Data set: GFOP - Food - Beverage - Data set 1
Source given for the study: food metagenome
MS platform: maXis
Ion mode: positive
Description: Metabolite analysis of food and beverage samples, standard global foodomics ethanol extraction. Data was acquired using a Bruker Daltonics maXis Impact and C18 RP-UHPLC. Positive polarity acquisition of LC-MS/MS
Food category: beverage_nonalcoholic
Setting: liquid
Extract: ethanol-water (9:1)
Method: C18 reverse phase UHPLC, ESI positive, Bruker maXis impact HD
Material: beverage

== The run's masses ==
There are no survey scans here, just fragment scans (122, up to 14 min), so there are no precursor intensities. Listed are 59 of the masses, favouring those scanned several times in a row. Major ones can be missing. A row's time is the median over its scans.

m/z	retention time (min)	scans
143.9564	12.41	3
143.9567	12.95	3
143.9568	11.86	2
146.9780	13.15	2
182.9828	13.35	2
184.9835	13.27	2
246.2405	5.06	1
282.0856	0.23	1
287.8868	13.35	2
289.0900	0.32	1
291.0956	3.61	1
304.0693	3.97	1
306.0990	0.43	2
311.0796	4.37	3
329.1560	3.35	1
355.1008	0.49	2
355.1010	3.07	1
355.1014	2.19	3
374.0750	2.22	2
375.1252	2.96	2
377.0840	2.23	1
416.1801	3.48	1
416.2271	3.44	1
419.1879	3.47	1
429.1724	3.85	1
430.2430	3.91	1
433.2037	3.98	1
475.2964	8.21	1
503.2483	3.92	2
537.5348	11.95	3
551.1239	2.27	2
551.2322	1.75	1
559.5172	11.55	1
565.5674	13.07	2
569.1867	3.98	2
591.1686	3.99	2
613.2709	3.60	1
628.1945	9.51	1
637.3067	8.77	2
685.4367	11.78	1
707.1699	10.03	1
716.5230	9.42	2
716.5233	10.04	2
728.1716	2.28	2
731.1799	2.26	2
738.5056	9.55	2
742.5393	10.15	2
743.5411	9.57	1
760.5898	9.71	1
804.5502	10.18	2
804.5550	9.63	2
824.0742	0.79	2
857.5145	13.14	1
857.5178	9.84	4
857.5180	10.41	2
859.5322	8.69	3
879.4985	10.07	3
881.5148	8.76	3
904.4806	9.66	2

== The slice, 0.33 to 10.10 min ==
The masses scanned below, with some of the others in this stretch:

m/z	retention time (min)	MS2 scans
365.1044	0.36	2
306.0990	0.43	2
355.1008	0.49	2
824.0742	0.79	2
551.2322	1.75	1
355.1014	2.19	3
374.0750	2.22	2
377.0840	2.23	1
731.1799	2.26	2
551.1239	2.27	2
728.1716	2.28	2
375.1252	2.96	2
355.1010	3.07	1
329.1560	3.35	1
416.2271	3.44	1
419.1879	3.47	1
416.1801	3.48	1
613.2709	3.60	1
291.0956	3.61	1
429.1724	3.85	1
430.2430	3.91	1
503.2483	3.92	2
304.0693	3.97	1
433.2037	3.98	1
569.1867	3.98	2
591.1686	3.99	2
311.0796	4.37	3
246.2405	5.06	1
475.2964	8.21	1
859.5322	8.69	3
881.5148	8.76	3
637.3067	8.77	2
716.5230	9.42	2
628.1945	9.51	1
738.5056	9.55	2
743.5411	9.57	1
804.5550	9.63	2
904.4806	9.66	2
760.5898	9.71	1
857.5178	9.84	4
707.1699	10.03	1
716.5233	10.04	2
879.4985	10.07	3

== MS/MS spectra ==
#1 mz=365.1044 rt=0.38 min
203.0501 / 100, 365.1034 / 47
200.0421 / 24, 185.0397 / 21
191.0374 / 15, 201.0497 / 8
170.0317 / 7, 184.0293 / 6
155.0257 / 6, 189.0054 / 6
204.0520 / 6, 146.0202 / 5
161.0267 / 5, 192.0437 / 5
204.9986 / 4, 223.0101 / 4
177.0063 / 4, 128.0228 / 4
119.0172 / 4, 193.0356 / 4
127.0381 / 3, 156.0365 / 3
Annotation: Ion formula probably C12H22NaO11+. Some main peaks are unassigned, so the spectrum may be mixed.

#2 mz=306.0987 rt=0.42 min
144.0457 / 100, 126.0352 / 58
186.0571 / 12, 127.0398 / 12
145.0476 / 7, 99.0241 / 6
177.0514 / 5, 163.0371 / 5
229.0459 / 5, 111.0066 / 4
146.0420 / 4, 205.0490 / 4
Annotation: Ion formula probably C12H20NO6S+. This scan alone may not settle the call.

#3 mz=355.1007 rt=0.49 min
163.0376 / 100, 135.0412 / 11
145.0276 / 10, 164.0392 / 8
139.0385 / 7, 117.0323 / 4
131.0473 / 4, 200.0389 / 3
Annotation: Ion formula probably C16H19O9+. Another ion of the same compound would help confirm this.

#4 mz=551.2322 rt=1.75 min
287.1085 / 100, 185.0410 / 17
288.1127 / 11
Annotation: Ion formula probably C22H40NaO14+. (p = 0.70).
Assigned peaks: 185.0410 = C6H10NaO5+; 287.1085 = C11H20NaO7+

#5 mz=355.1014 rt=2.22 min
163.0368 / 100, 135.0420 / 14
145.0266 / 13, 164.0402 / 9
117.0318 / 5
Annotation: Ion formula probably C16H19O9+. Another ion of the same compound would help confirm this. Some main peaks are unassigned, so the spectrum may be mixed.

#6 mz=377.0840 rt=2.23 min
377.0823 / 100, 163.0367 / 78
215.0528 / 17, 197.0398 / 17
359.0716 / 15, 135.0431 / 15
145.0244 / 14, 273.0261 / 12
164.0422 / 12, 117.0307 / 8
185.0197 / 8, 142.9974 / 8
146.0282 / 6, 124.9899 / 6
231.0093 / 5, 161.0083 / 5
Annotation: [M+Na]+ of C16H18O9. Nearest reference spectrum Chlorogenic Acid, O=C(C=Cc1ccc(O)c(O)c1)OC1CC(O)(C(=O)O)CC(O)C1O; the fit is partial, so an isomer is as likely. Alternative with the same formula: Cryptochlorogenic acid (O=C(C=Cc1ccc(O)c(O)c1)OC1C(O)CC(O)(C(=O)O)CC1O). Belongs to Organic oxygen compounds > Organooxygen compounds.
Assigned peaks: 117.0307 = C6H6NaO+; 135.0431 = C8H7O2+; 163.0367 = C7H8NaO3+; 185.0197 = C9H6NaO3+; 215.0528 = C7H12NaO6+; 377.0823 = precursor

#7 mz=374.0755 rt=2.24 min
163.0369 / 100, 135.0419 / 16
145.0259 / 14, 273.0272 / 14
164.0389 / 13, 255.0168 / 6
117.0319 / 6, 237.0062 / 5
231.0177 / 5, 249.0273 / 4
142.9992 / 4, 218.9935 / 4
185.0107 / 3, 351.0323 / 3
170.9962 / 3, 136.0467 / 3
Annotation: Tentative formulas, best first: C13H17N3O8P+ 0.45. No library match.

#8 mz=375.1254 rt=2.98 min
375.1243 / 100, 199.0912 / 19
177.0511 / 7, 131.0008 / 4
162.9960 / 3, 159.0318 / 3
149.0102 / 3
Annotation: Ion formula probably C14H24NaO10+. This scan alone may not settle the call.

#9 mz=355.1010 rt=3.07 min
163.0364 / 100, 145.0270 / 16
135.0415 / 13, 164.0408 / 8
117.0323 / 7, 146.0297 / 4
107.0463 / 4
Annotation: Ion formula probably C16H19O9+. This scan alone may not settle the call. Some main peaks are unassigned, so the spectrum may be mixed.

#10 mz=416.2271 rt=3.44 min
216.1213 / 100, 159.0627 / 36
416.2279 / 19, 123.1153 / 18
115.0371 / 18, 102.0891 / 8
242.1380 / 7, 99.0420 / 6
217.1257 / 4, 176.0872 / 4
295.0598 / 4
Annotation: Ion formula C20H34NO8+; adduct and structure open. This scan alone may not settle the call.

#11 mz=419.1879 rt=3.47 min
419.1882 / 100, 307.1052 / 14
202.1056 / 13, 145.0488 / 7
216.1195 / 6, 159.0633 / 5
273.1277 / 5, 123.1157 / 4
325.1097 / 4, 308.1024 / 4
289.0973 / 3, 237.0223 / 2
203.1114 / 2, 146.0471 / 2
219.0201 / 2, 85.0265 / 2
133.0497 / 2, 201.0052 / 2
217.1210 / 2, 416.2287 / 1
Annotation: Ion formula probably C17H32NaO10+. Another ion of the same compound would help confirm this.

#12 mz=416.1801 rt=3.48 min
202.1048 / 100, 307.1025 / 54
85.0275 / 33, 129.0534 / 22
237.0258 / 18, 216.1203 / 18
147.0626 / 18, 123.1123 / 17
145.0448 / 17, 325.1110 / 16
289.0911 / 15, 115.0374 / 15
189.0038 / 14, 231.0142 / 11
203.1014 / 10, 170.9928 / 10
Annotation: Likely formula C19H27N3O6 ([M+Na]+, ion C19H27N3NaO6+). Another ion of the same compound would help confirm this. (p = 0.72).
Assigned peaks: 85.0275 = C4H5O2+; 189.0038 = C7H4NNaO4+•; 202.1048 = C7H17NNaO4+; 216.1203 = C8H19NNaO4+; 231.0142 = C9H6NNaO5+•; 289.0911 = C13H16NNaO5+•; 307.1025 = C13H18NNaO6+•

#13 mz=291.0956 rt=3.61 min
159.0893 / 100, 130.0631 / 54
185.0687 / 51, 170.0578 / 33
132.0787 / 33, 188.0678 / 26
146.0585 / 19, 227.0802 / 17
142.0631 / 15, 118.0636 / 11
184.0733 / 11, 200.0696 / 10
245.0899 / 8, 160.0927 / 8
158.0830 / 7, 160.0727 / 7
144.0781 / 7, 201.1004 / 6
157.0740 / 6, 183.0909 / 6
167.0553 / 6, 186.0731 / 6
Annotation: Ion formula C14H15N2O5+; adduct and structure open. (p = 1.00). Class: Carboxylic acids and derivatives.
Assigned peaks: 170.0578 = C8H10O4+•; 183.0909 = C12H11N2+; 185.0687 = C8H11NO4+•; 200.0696 = C12H10NO2+ (loss of C2H5NO3); 227.0802 = C13H11N2O2+ (loss of CH2O2 + H2O)

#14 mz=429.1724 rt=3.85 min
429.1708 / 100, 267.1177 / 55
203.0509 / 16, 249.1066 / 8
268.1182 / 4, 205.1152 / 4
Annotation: Ion formula C18H30NaO10+; adduct and structure open. This scan alone may not settle the call.

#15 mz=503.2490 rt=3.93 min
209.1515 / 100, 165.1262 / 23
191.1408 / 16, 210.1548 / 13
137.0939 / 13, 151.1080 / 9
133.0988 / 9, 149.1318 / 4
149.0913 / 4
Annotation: Ion formula C24H39O11+; adduct and structure open. This scan alone may not settle the call. Some main peaks are unassigned, so the spectrum may be mixed.

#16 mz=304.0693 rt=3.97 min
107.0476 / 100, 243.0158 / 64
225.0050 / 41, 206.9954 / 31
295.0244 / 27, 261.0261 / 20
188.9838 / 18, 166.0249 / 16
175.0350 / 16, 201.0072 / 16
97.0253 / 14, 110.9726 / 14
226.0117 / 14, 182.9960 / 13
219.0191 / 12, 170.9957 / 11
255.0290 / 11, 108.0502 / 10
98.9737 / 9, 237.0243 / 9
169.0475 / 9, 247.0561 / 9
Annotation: Probably not a sample metabolite as such: calcium adduct ion, CaC10H18NO7+. (p = 0.62)

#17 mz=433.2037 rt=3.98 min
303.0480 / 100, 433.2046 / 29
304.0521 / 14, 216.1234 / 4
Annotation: Ion formula probably C18H34NaO10+. Another ion of the same compound would help confirm this. Some main peaks are unassigned, so the spectrum may be mixed.

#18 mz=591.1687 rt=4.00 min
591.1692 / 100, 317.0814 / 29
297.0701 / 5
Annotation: Likely formula C26H32O14 ([M+Na]+, ion C26H32NaO14+). This scan alone may not settle the call. (p = 0.89).
Assigned peaks: 317.0814 = C20H13O4+; 591.1692 = precursor

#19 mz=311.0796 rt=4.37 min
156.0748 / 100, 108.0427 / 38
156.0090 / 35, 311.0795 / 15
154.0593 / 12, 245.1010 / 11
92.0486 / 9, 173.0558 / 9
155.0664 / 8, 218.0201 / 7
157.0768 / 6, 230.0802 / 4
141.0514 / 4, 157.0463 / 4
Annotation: Ion formula probably C12H15N4O4S+. This scan alone may not settle the call. Some main peaks are unassigned, so the spectrum may be mixed.

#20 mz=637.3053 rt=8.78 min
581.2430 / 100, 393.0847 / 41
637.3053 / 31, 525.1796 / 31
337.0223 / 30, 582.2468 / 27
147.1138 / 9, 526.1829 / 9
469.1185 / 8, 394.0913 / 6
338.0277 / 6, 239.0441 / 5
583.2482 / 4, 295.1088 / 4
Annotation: Ion formula probably C33H51O8P2+. (p = 0.58).
Ranked candidates for C33H50O8P2 [M+H]+: CC(C)(C)c1ccc(OP2(=O)OCC3(CO2)COP(=O)(Oc2ccc(C(C)(C)C)cc2C(C)(C)C)OC3)c(C(C)(C)C)c1 (0.47); something else (0.53)
Assigned peaks: 239.0441 = C4H17O7P2+; 393.0847 = C15H23O8P2+; 469.1185 = C21H27O8P2+; 525.1796 = C25H35O8P2+; 581.2430 = C29H43O8P2+ (loss of C4H8); 637.3053 = precursor

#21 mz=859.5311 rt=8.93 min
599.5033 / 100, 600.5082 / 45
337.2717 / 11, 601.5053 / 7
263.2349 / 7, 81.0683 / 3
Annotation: A weak lead: PI 36:4, C45H79O13P, [M+H]+. (p = 0.52).
Assigned peaks: 337.2717 = C21H37O3+; 599.5033 = C39H67O4+

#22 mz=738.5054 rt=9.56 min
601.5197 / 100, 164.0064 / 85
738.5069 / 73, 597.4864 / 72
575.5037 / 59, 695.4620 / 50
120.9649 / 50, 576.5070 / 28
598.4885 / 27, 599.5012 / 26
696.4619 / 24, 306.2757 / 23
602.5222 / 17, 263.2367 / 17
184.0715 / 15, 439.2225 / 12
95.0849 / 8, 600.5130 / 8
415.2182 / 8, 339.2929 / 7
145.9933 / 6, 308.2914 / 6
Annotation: Ion formula probably C39H74NNaO8P+. (p = 0.80). Class: Glycerophospholipids.
Assigned peaks: 95.0849 = C7H11+; 263.2367 = C18H31O+; 306.2757 = C18H37NNaO+; 308.2914 = C18H39NNaO+; 439.2225 = C21H37NaO6P+; 599.5012 = C37H68NaO4+; 695.4620 = C37H69NaO8P+ (loss of C2H5N); 696.4619 = C36H68NNaO8P+ (loss of C3H6); 738.5069 = precursor

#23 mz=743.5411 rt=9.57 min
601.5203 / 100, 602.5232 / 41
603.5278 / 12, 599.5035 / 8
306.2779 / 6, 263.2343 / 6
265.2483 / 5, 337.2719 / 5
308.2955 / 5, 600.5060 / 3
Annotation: Probably PE 36:3, C41H76NO8P, as [M+H]+. What was isolated is the M+1 isotope of that ion. (p = 0.88)

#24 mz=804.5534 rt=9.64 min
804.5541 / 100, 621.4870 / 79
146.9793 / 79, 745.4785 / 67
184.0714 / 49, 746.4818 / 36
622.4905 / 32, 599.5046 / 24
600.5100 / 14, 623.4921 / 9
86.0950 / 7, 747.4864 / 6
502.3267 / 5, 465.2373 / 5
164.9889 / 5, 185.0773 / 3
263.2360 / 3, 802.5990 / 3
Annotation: A weak lead: PC 36:4, C44H80NO8P, [M+Na]+. (p = 0.51).
Assigned peaks: 745.4785 = C41H71NaO8P+ (loss of C3H9N); 746.4818 = C41H72NaO8P+•; 804.5541 = precursor

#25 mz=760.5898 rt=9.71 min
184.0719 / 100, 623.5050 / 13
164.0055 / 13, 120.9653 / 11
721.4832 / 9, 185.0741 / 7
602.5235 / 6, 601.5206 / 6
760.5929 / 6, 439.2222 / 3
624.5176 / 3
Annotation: [M+H]+ of PC 34:1, C42H82NO8P (rule-based lipid annotation).
Assigned peaks: 601.5206 = C39H69O4+; 602.5235 = C35H73NO4P+; 760.5929 = precursor

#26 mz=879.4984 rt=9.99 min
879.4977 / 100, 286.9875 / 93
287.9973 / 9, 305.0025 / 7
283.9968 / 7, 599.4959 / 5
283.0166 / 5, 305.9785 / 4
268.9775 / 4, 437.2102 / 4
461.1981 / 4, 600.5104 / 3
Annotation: Ion formula probably C45H77NaO13P+. This scan alone may not settle the call.

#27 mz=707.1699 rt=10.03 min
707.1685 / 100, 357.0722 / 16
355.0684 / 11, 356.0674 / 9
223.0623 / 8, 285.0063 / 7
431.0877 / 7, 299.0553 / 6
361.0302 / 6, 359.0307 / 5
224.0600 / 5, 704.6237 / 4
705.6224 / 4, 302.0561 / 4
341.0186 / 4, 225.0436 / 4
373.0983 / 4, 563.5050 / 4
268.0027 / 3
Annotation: Likely siloxane background ion. This scan alone may not settle the call. (p = 0.93)

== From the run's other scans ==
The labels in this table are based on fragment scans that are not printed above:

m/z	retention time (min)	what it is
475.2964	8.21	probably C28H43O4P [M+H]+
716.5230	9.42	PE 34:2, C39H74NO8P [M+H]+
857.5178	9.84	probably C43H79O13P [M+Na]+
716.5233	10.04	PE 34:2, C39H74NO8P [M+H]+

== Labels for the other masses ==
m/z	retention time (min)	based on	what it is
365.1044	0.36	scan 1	tentatively C12H22NaO11+ (the spectrum may be mixed)
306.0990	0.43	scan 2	tentatively C12H20NO6S+
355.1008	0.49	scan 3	tentatively C16H19O9+
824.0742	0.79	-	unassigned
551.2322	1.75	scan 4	tentatively C22H40NaO14+
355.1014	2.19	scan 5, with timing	probably [M+H]+ of the molecule that gives 377.0840 (tentatively Chlorogenic Acid or an isomer)
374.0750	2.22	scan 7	unassigned
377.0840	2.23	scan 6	tentatively Chlorogenic Acid or an isomer, C16H18O9 [M+Na]+
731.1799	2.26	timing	probably [2M+Na]+ of the molecule that gives 377.0840 (tentatively Chlorogenic Acid or an isomer)
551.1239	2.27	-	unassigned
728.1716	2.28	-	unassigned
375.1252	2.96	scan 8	tentatively C14H24NaO10+
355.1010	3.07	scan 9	tentatively C16H19O9+ (the spectrum may be mixed)
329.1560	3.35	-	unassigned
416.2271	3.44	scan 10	probably C20H34NO8+
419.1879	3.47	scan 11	tentatively C17H32NaO10+
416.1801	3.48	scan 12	probably C19H27N3O6 [M+Na]+
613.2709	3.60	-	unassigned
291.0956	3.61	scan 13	C14H15N2O5+
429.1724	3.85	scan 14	probably C18H30NaO10+
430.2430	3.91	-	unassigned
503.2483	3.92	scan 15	probably C24H39O11+ (the spectrum may be mixed)
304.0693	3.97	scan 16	probably a calcium adduct ion
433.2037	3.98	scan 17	tentatively C18H34NaO10+ (the spectrum may be mixed)
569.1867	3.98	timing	probably [M+H]+ of the molecule that gives 591.1686 (C26H32O14)
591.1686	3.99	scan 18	probably C26H32O14 [M+Na]+
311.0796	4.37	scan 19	tentatively C12H15N4O4S+ (the spectrum may be mixed)
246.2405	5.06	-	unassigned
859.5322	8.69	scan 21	tentatively PI 36:4, C45H79O13P [M+H]+
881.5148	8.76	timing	probably [M+Na]+ of the molecule that gives 859.5322 (tentatively PI 36:4)
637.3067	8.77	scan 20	tentatively C33H51O8P2+
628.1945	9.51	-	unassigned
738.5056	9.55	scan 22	tentatively C39H74NNaO8P+
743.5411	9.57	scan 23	perhaps an isotope peak of C41H77NO8P+
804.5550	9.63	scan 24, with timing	tentatively PC 36:4, C44H80NO8P [M+Na]+, though it may just be [M+2Na-H]+ of the molecule that gives 760.5898 (PC 34:1)
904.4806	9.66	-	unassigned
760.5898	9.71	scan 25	PC 34:1, C42H82NO8P [M+H]+
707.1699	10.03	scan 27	probably a siloxane background ion
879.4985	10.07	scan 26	tentatively C45H77NaO13P+

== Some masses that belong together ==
- At 2.23 min, 3 masses probably come from one molecule, tentatively Chlorogenic Acid or an isomer (C16H18O9): 377.0840 [M+Na]+, 355.1014 [M+H]+ and 731.1799 [2M+Na]+.
- At 3.99 min, 2 masses probably come from one molecule, C26H32O14: 591.1686 [M+Na]+ and 569.1867 [M+H]+.
- At 8.69 min, 2 masses probably come from one molecule, tentatively PI 36:4 (C45H79O13P): 859.5322 [M+H]+ and 881.5148 [M+Na]+.